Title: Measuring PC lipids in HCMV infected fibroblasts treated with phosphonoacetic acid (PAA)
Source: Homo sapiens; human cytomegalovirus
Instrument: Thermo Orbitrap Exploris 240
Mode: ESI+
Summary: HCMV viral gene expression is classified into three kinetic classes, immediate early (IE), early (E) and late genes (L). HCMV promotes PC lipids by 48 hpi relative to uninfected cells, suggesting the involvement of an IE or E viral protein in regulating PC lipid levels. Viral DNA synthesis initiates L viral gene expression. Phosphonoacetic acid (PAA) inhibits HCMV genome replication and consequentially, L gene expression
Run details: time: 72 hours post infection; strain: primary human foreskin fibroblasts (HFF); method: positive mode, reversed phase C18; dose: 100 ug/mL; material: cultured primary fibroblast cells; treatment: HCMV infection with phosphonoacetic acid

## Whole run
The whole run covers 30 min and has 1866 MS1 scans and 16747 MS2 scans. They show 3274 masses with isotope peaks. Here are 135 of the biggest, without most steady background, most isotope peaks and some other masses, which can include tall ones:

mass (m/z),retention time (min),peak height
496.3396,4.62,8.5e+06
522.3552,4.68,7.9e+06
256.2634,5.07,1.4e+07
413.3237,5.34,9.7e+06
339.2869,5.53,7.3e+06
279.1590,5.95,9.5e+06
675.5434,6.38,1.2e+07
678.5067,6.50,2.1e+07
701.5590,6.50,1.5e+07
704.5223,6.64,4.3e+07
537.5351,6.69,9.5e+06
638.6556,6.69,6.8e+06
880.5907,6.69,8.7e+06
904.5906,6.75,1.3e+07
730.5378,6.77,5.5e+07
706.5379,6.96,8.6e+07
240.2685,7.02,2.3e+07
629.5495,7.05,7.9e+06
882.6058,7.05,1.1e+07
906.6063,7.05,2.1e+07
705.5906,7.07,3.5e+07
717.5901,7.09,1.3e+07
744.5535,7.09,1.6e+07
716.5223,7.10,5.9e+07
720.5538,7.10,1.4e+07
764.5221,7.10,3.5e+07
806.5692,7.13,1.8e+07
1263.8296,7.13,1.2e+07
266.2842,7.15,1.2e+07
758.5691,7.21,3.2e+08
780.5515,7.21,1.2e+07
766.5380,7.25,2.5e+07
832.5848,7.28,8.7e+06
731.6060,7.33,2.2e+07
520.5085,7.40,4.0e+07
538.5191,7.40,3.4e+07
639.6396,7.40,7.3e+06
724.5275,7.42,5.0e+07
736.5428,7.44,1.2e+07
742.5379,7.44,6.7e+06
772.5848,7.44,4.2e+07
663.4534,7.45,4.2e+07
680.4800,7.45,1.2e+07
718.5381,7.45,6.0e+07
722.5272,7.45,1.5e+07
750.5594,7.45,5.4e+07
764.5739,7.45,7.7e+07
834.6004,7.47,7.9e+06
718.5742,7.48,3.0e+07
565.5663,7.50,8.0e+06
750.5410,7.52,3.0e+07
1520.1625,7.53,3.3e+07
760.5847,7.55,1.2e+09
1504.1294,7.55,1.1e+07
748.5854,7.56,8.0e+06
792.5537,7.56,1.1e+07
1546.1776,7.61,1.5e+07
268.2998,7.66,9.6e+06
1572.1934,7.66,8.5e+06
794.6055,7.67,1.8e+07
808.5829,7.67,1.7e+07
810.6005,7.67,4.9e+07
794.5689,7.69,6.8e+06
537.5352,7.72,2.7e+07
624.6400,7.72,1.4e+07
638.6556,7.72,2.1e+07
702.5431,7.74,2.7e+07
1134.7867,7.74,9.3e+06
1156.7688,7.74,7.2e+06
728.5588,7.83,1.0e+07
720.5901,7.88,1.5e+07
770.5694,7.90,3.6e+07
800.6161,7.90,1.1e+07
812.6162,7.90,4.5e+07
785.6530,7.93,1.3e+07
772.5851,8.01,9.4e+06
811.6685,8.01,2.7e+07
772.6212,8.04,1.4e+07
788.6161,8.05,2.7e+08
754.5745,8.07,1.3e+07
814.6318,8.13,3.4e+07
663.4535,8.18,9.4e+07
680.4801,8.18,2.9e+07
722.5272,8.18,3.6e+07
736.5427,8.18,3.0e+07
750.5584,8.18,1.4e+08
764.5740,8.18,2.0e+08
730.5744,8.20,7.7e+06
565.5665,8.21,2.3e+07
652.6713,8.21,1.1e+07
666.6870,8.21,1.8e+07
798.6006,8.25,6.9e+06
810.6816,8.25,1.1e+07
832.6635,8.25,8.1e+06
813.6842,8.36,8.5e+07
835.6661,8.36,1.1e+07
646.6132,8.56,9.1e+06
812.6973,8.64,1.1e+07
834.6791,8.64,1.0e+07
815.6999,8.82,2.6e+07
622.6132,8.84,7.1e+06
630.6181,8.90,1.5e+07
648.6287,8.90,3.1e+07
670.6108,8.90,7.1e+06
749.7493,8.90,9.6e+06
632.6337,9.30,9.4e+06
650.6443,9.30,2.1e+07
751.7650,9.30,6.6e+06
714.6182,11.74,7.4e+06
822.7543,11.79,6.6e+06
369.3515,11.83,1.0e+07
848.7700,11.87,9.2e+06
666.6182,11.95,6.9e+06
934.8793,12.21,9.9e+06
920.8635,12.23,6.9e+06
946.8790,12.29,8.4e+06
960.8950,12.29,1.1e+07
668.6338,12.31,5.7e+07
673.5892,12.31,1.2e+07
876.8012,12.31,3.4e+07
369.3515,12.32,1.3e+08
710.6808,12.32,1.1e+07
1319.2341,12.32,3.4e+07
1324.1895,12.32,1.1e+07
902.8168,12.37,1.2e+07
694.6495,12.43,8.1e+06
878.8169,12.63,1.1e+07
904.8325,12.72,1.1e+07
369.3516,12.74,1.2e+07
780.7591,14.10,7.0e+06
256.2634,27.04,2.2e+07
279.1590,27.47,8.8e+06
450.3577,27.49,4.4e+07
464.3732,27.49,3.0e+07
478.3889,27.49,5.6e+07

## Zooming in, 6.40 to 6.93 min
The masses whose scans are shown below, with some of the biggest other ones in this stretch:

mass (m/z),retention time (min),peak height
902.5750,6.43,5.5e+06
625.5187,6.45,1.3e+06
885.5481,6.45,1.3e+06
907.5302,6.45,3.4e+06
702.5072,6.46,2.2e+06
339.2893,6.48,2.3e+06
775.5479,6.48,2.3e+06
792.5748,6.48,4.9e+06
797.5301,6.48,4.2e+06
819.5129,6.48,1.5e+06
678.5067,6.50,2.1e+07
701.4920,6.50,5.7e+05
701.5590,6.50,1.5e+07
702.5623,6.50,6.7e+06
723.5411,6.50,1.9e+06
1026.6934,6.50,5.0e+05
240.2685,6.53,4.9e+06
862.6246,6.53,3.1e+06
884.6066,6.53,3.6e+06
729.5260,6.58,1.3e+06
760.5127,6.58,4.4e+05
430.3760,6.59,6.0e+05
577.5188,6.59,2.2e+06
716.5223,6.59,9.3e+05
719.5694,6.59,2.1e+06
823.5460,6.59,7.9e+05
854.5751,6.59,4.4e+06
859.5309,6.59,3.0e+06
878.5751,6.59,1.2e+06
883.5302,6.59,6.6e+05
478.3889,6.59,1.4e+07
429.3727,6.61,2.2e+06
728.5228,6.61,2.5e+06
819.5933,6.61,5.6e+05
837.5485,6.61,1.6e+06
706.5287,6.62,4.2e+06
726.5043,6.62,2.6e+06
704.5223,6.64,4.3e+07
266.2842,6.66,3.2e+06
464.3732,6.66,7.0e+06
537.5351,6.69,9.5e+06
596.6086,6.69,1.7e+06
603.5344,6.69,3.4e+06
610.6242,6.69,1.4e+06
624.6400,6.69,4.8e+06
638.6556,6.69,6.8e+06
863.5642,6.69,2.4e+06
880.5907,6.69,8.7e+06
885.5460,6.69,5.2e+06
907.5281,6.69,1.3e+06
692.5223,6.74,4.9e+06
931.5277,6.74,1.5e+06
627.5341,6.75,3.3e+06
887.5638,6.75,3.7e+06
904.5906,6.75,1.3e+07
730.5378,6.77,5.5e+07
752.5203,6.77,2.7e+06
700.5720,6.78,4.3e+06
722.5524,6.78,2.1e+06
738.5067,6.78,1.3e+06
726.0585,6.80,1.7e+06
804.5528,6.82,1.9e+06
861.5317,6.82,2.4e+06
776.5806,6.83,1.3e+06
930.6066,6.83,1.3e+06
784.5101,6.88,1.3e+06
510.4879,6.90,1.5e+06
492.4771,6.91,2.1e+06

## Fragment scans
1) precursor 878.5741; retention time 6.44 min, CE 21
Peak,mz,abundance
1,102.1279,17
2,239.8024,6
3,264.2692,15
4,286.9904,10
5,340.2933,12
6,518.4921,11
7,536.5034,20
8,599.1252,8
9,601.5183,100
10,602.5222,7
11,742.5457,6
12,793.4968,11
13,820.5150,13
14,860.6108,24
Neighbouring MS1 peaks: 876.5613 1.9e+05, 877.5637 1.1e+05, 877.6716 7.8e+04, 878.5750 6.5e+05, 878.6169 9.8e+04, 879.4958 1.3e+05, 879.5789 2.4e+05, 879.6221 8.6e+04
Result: The ion is C45H85NO13P+. (p = 0.96).
Fragment ions:
- 742.5457: C41H76NO10+
- 601.5183: C39H69O4+
- 536.5034: C34H66NO3+
- 518.4921: C34H64NO2+
- 264.2692: C18H34N+

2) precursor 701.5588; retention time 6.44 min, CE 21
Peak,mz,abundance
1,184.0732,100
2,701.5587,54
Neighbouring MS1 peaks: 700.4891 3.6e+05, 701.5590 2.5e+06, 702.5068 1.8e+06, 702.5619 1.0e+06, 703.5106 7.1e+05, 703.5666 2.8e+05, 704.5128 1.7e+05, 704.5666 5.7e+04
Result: SM 34:2;O2, C39H77N2O6P, [M+H]+; sphingomyelin by its class-specific fragments.
Fragment ions:
- 701.5587: C39H78N2O6P+ precursor
- 184.0732: C5H15NO4P+

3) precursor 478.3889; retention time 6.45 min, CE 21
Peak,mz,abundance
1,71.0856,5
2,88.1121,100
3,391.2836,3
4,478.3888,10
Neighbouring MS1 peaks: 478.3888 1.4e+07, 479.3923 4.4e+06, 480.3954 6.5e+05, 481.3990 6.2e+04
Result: Ion formula probably C29H52NO4+. (p = 0.78).
Fragment ions:
- 478.3888: C29H52NO4+ precursor
- 88.1121: C5H14N+
- 71.0856: C5H11+

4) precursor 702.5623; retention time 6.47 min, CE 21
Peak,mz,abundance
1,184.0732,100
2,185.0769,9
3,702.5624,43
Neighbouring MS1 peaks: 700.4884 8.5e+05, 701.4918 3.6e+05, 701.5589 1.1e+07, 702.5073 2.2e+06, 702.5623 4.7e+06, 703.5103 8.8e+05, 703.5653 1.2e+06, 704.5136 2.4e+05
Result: [M+H]+ of SM 34:2;O2, C39H77N2O6P. What was isolated is the M+1 isotope of that ion. (p = 0.91)

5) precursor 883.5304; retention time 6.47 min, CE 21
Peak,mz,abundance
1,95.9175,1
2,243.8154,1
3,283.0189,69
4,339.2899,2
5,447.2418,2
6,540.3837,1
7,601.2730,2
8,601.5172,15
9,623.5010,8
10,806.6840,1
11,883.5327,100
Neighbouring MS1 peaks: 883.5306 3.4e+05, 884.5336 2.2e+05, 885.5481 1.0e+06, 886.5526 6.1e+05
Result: Likely formula C45H81O13P ([M+Na]+, ion C45H81NaO13P+). (p = 0.97).
Fragment ions:
- 883.5327: C45H81NaO13P+ precursor
- 283.0189: C6H13NaO9P+

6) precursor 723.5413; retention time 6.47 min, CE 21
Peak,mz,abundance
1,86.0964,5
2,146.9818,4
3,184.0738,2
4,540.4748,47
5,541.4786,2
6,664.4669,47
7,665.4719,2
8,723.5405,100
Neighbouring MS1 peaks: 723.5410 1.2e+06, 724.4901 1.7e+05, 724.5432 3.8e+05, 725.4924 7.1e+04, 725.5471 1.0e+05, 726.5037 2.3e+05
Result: Appears at about the same time as scan 2, and the two masses fit one molecule, C39H77N2O6P, as [M+H]+ there and [M+Na]+ here. A weak lead: SM 34:2;O2, C39H77N2O6P, [M+Na]+. (p = 0.55).
Fragment ions:
- 723.5405: C39H77N2NaO6P+ precursor
- 664.4669: C36H68NNaO6P+
- 540.4748: C34H63NNaO2+
- 146.9818: C2H5NaO4P+
- 86.0964: C5H12N+

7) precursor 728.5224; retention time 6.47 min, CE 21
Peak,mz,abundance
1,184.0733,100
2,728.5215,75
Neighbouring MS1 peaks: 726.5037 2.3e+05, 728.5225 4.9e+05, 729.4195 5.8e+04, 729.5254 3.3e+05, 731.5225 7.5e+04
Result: Likely formula C40H74NO8P ([M+H]+, ion C40H75NO8P+). (p = 0.88).
Fragment ions:
- 728.5215: C40H75NO8P+ precursor
- 184.0733: C5H15NO4P+

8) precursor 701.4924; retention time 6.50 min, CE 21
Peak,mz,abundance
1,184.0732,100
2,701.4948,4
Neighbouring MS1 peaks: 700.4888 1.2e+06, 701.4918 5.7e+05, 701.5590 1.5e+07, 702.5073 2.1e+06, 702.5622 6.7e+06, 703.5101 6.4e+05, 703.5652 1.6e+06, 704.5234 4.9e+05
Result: The ion is C36H72NNaO8P+. What was isolated is the M+1 isotope of that ion. (p = 0.96) The spectrum may be mixed.

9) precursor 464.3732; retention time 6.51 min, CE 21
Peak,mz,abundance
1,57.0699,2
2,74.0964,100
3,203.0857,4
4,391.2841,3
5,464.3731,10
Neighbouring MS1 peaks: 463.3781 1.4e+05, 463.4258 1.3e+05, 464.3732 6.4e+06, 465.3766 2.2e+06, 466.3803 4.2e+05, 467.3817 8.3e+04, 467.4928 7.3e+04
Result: Ion formula probably C28H50NO4+. (p = 0.78).
Fragment ions:
- 464.3731: C28H50NO4+ precursor
- 74.0964: C4H12N+

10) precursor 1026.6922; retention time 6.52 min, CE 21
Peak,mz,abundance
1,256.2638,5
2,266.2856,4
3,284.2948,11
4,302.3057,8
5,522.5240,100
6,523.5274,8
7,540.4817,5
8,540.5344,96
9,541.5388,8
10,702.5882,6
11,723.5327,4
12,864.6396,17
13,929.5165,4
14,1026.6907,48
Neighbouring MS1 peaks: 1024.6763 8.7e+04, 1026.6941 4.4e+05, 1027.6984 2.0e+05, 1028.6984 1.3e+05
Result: The ion is C52H100NO18+. Much of the strong signal is not assigned to this ion.

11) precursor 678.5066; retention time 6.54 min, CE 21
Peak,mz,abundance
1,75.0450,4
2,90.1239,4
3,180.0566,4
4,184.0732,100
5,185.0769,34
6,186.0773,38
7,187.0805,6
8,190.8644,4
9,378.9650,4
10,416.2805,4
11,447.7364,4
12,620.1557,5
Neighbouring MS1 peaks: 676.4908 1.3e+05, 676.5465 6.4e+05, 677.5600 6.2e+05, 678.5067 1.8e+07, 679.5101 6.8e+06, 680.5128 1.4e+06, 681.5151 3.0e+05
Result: Level 3: PC 28:0 | C36H72NO8P | [M+H]+.
Fragment ions:
- 184.0732: C5H15NO4P+

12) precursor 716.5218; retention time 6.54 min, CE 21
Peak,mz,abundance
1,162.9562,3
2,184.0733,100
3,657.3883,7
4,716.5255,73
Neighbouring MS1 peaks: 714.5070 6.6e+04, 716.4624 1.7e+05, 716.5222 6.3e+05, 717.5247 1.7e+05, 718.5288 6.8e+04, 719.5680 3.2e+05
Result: The ion is C39H75NO8P+. (p = 0.96).
Fragment ions:
- 716.5255: C39H75NO8P+ precursor
- 184.0733: C5H15NO4P+

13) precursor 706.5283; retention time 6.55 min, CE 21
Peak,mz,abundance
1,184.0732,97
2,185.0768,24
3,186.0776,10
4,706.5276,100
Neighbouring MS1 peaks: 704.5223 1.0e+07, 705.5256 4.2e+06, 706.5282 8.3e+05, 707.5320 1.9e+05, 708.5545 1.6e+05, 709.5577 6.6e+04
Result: Probably PC 30:1, C38H74NO8P, as [M+H]+. What was isolated is the M+2 isotope of that ion. (p = 0.76)

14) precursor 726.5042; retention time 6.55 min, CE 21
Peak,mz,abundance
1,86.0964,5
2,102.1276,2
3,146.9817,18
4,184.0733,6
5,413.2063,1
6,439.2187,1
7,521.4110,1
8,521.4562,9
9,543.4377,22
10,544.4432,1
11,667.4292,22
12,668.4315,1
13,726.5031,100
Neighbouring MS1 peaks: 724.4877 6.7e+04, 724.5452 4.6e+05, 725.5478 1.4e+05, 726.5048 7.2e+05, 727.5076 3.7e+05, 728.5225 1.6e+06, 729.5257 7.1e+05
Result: The ion is C38H74NNaO8P+. (p = 0.98).
Fragment ions:
- 726.5031: C38H74NNaO8P+ precursor
- 667.4292: C35H65NaO8P+
- 543.4377: C33H60NaO4+
- 521.4562: C33H61O4+
- 146.9817: C2H5NaO4P+
- 102.1276: C6H16N+
- 86.0964: C5H12N+

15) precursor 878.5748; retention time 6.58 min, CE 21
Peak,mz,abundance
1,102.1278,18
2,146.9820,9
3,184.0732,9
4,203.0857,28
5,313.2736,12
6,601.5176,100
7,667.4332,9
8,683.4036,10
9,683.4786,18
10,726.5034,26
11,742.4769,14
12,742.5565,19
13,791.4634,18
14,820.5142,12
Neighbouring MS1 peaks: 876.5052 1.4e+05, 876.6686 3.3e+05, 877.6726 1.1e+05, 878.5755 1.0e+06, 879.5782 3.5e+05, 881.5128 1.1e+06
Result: Appears at about the same time as scan 5, and the two masses fit one molecule, C45H81O13P, as [M+Na]+ there and [M+NH4]+ here. That would make the ion C45H85NO13P+.
Fragment ions:
- 742.4769: C40H71O10P+•
- 683.4786: C42H68O5P+
- 601.5176: C39H69O4+
- 313.2736: C19H37O3+
- 203.0857: C16H11+
- 184.0732: C5H15NO4P+

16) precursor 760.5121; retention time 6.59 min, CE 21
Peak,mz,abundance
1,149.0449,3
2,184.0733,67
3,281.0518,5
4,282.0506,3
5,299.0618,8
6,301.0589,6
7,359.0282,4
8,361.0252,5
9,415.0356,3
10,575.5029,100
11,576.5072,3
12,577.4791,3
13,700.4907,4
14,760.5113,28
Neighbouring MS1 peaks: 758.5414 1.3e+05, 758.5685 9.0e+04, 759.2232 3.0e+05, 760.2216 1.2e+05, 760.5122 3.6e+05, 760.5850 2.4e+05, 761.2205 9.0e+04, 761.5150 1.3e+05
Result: Likely formula C40H74NO10P ([M+H]+, ion C40H75NO10P+). (p = 0.80) Class: Glycerophospholipids. The spectrum may be mixed.
Fragment ions:
- 760.5113: C40H75NO10P+ precursor
- 575.5029: C37H67O4+
- 184.0733: C5H15NO4P+

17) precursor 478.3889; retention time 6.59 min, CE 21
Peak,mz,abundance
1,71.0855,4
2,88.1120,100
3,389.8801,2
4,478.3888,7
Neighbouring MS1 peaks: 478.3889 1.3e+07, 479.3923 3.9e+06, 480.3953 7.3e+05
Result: Ion formula probably C29H52NO4+. (p = 0.74).
Fragment ions:
- 478.3888: C29H52NO4+ precursor
- 88.1120: C5H14N+
- 71.0855: C5H11+

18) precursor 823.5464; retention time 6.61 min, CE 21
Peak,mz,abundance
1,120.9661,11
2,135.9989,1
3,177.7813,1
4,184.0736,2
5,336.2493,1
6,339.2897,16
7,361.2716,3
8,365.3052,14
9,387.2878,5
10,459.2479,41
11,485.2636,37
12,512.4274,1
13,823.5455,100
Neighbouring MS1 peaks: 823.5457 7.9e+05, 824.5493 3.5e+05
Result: Ion formula probably C44H81NaO10P+.
Fragment ions:
- 823.5455: C44H81NaO10P+ precursor
- 485.2636: C23H43NaO7P+
- 459.2479: C21H41NaO7P+
- 387.2878: C23H40NaO3+
- 365.3052: C23H41O3+
- 361.2716: C21H38NaO3+
- 339.2897: C21H39O3+

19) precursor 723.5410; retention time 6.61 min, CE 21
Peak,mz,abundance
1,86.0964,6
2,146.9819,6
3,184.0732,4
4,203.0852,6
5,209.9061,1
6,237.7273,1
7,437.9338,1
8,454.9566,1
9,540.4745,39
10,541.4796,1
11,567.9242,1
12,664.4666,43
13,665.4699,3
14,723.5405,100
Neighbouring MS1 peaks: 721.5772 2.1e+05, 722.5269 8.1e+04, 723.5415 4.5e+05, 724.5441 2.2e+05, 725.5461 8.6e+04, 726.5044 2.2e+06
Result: Appears at about the same time as scan 2, and the two masses fit one molecule, C39H77N2O6P, as [M+H]+ there and [M+Na]+ here. A weak lead: SM 34:2;O2, C39H77N2O6P, [M+Na]+. (p = 0.53).
Fragment ions:
- 723.5405: C39H77N2NaO6P+ precursor
- 664.4666: C36H68NNaO6P+
- 540.4745: C34H63NNaO2+
- 203.0852: C16H11+
- 146.9819: C2H5NaO4P+
- 86.0964: C5H12N+

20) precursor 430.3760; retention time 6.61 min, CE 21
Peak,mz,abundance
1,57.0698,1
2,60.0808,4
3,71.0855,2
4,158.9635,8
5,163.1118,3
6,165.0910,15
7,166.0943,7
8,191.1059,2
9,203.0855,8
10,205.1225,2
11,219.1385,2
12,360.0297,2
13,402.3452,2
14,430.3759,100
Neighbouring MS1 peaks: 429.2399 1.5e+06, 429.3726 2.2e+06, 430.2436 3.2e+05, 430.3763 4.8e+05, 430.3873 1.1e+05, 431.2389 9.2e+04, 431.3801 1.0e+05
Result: The ion is C29H49O2+. What was isolated is the M+1 isotope of that ion.

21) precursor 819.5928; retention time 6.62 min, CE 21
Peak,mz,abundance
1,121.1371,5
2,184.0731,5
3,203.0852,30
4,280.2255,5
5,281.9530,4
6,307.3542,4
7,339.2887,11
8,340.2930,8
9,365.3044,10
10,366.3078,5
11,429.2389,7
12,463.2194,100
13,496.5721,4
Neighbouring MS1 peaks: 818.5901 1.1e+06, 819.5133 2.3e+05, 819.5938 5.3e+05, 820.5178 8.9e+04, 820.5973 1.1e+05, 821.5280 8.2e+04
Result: The ion is C44H85NO10P+. What was isolated is the M+1 isotope of that ion.

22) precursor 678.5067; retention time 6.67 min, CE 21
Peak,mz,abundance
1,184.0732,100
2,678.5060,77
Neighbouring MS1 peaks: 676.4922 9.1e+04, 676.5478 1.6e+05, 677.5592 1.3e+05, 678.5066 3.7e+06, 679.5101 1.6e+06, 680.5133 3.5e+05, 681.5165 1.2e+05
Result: Likely formula C36H72NO8P ([M+H]+, ion C36H73NO8P+). (p = 1.00). Class: Glycerophospholipids.
Fragment ions:
- 678.5060: C36H73NO8P+ precursor
- 184.0732: C5H15NO4P+

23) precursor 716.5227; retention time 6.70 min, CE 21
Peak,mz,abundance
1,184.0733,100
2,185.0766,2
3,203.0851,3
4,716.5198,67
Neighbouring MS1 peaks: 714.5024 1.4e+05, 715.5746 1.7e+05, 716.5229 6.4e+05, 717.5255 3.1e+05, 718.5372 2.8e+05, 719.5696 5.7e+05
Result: The ion is C39H75NO8P+. (p = 0.97).
Fragment ions:
- 716.5198: C39H75NO8P+ precursor
- 184.0733: C5H15NO4P+

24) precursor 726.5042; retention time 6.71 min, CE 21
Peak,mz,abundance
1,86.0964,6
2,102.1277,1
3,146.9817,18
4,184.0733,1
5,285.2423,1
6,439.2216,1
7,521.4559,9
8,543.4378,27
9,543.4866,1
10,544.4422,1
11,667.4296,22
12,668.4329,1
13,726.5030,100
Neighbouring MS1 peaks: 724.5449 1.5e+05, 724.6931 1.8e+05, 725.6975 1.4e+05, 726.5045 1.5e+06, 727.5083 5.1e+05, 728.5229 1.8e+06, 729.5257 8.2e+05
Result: Likely formula C38H74NO8P ([M+Na]+, ion C38H74NNaO8P+). (p = 0.86).
Fragment ions:
- 726.5030: C38H74NNaO8P+ precursor
- 667.4296: C35H65NaO8P+
- 543.4378: C33H60NaO4+
- 521.4559: C33H61O4+
- 146.9817: C2H5NaO4P+
- 86.0964: C5H12N+

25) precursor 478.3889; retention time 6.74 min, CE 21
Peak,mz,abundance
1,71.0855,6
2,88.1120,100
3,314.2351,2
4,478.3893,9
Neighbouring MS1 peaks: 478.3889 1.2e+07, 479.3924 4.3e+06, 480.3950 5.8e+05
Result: Ion formula probably C29H52NO4+. (p = 0.70).
Fragment ions:
- 478.3893: C29H52NO4+ precursor
- 88.1120: C5H14N+
- 71.0855: C5H11+

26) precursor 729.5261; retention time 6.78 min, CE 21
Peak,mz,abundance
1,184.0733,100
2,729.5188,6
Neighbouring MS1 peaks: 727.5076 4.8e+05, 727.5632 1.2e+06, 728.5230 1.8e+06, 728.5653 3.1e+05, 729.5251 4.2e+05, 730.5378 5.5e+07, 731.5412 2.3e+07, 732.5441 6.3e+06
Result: Probably PC 32:3, C40H74NO8P, as [M+H]+. What was isolated is the M+1 isotope of that ion. (p = 0.86)

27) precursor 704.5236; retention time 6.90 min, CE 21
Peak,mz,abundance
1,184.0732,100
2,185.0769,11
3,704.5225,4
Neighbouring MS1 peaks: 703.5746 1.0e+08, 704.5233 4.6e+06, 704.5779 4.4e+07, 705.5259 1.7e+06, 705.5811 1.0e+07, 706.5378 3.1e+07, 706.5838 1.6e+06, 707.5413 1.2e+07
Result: Appears at about the same time as scan 24, and together they fit one molecule, C38H74NO8P, as [M+Na]+ there and [M+H]+ here. [M+H]+ of PC 30:1, C38H74NO8P. (p = 0.98).
Fragment ions:
- 704.5225: C38H75NO8P+ precursor
- 184.0732: C5H15NO4P+

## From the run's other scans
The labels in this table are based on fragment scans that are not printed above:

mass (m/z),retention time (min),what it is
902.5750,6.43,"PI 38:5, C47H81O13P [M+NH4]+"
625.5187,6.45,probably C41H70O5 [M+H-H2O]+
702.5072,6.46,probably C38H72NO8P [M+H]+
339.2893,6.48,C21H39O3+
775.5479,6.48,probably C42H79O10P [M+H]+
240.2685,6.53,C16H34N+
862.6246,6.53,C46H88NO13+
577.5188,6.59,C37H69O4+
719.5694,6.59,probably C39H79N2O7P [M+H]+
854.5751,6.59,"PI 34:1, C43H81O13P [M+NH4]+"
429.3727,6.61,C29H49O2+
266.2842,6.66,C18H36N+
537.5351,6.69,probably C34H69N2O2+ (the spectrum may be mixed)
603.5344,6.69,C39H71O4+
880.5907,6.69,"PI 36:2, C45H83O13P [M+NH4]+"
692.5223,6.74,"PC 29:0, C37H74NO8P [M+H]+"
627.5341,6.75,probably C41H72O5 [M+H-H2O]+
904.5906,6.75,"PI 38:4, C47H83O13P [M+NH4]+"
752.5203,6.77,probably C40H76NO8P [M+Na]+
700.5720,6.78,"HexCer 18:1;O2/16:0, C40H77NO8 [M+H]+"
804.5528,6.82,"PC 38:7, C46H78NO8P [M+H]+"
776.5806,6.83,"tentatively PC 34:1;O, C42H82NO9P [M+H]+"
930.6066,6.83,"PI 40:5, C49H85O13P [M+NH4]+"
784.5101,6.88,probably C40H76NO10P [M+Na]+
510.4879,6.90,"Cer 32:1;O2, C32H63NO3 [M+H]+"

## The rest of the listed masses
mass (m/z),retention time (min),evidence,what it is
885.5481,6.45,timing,probably [M+H]+ of the molecule that gives 902.5750 (PI 38:5)
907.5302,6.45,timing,probably [M+Na]+ of the molecule that gives 902.5750 (PI 38:5)
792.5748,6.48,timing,probably [M+NH4]+ of the molecule that gives 775.5479 (C42H79O10P)
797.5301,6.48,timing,probably [M+Na]+ of the molecule that gives 775.5479 (C42H79O10P)
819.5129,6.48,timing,probably [M+2Na-H]+ of the molecule that gives 775.5479 (C42H79O10P)
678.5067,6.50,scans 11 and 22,"PC 28:0, C36H72NO8P [M+H]+"
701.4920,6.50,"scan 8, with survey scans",probably an isotope peak of 700.4886
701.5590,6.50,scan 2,"SM 34:2;O2, C39H77N2O6P [M+H]+"
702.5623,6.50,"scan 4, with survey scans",probably an isotope peak of 701.5590
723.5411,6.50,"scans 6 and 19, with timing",probably [M+Na]+ of the molecule that gives 701.5590 (SM 34:2;O2)
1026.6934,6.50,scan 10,probably C52H100NO18+ (the spectrum may be mixed)
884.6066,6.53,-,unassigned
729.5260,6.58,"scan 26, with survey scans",probably an isotope peak of 728.5228
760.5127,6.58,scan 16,probably C40H74NO10P [M+H]+ (the spectrum may be mixed)
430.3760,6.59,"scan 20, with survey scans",probably an isotope peak of 429.3727
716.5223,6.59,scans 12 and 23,C39H75NO8P+
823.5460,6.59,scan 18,tentatively C44H81NaO10P+
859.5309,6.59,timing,probably [M+Na]+ of the molecule that gives 854.5751 (PI 34:1)
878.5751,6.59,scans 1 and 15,probably C45H81O13P [M+NH4]+
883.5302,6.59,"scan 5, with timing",probably [M+Na]+ of the molecule that gives 878.5751 (C45H81O13P)
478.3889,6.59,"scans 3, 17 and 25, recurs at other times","tentatively C29H52NO4+ (perhaps background, or a peak's tail)"
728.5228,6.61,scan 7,probably C40H74NO8P [M+H]+
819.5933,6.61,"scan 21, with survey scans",probably an isotope peak of 818.5905
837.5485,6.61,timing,probably [M+H]+ of the molecule that gives 854.5751 (PI 34:1)
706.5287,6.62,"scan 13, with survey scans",probably an isotope peak of 704.5223
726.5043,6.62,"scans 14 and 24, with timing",probably [M+Na]+ of the molecule that gives 704.5223 (PC 30:1)
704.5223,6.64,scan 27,"PC 30:1, C38H74NO8P [M+H]+"
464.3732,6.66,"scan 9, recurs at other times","tentatively C28H50NO4+ (perhaps background, or a peak's tail)"
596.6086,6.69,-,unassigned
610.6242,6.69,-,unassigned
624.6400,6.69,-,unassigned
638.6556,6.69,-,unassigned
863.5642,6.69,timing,probably [M+H]+ of the molecule that gives 880.5907 (PI 36:2)
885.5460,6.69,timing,probably [M+Na]+ of the molecule that gives 880.5907 (PI 36:2)
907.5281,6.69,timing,probably [M+2Na-H]+ of the molecule that gives 880.5907 (PI 36:2)
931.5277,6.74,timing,probably [M+2Na-H]+ of the molecule that gives 904.5906 (PI 38:4)
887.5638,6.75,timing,probably [M+H]+ of the molecule that gives 904.5906 (PI 38:4)
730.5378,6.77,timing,probably [M+H]+ of the molecule that gives 752.5203 (C40H76NO8P)
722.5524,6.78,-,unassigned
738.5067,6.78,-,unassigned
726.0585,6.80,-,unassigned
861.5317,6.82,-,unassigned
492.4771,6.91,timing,probably [M+H-H2O]+ of the molecule that gives 510.4879 (Cer 32:1;O2)

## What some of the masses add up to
- At 6.43 min, 3 masses probably come from one molecule, PI 38:5 (C47H81O13P): 902.5750 [M+NH4]+, 885.5481 [M+H]+ and 907.5302 [M+Na]+.
- At 6.48 min, 4 masses probably come from one molecule, C42H79O10P: 775.5479 [M+H]+, 797.5301 [M+Na]+, 792.5748 [M+NH4]+ and 819.5129 [M+2Na-H]+.
- At 6.50 min, 2 masses probably come from one molecule, SM 34:2;O2 (C39H77N2O6P): 701.5590 [M+H]+ and 723.5411 [M+Na]+.
- At 6.59 min, 3 masses probably come from one molecule, PI 34:1 (C43H81O13P): 854.5751 [M+NH4]+, 837.5485 [M+H]+ and 859.5309 [M+Na]+.
- At 6.59 min, 2 masses probably come from one molecule, C45H81O13P: 878.5751 [M+NH4]+ and 883.5302 [M+Na]+.
- At 6.64 min, 2 masses probably come from one molecule, PC 30:1 (C38H74NO8P): 704.5223 [M+H]+ and 726.5043 [M+Na]+.
- At 6.69 min, 4 masses probably come from one molecule, PI 36:2 (C45H83O13P): 880.5907 [M+NH4]+, 863.5642 [M+H]+, 885.5460 [M+Na]+ and 907.5281 [M+2Na-H]+.
- At 6.75 min, 3 masses probably come from one molecule, PI 38:4 (C47H83O13P): 904.5906 [M+NH4]+, 887.5638 [M+H]+ and 931.5277 [M+2Na-H]+.
- At 6.77 min, 2 masses probably come from one molecule, C40H76NO8P: 752.5203 [M+Na]+ and 730.5378 [M+H]+.
- At 6.90 min, 2 masses probably come from one molecule, Cer 32:1;O2 (C32H63NO3): 510.4879 [M+H]+ and 492.4771 [M+H-H2O]+.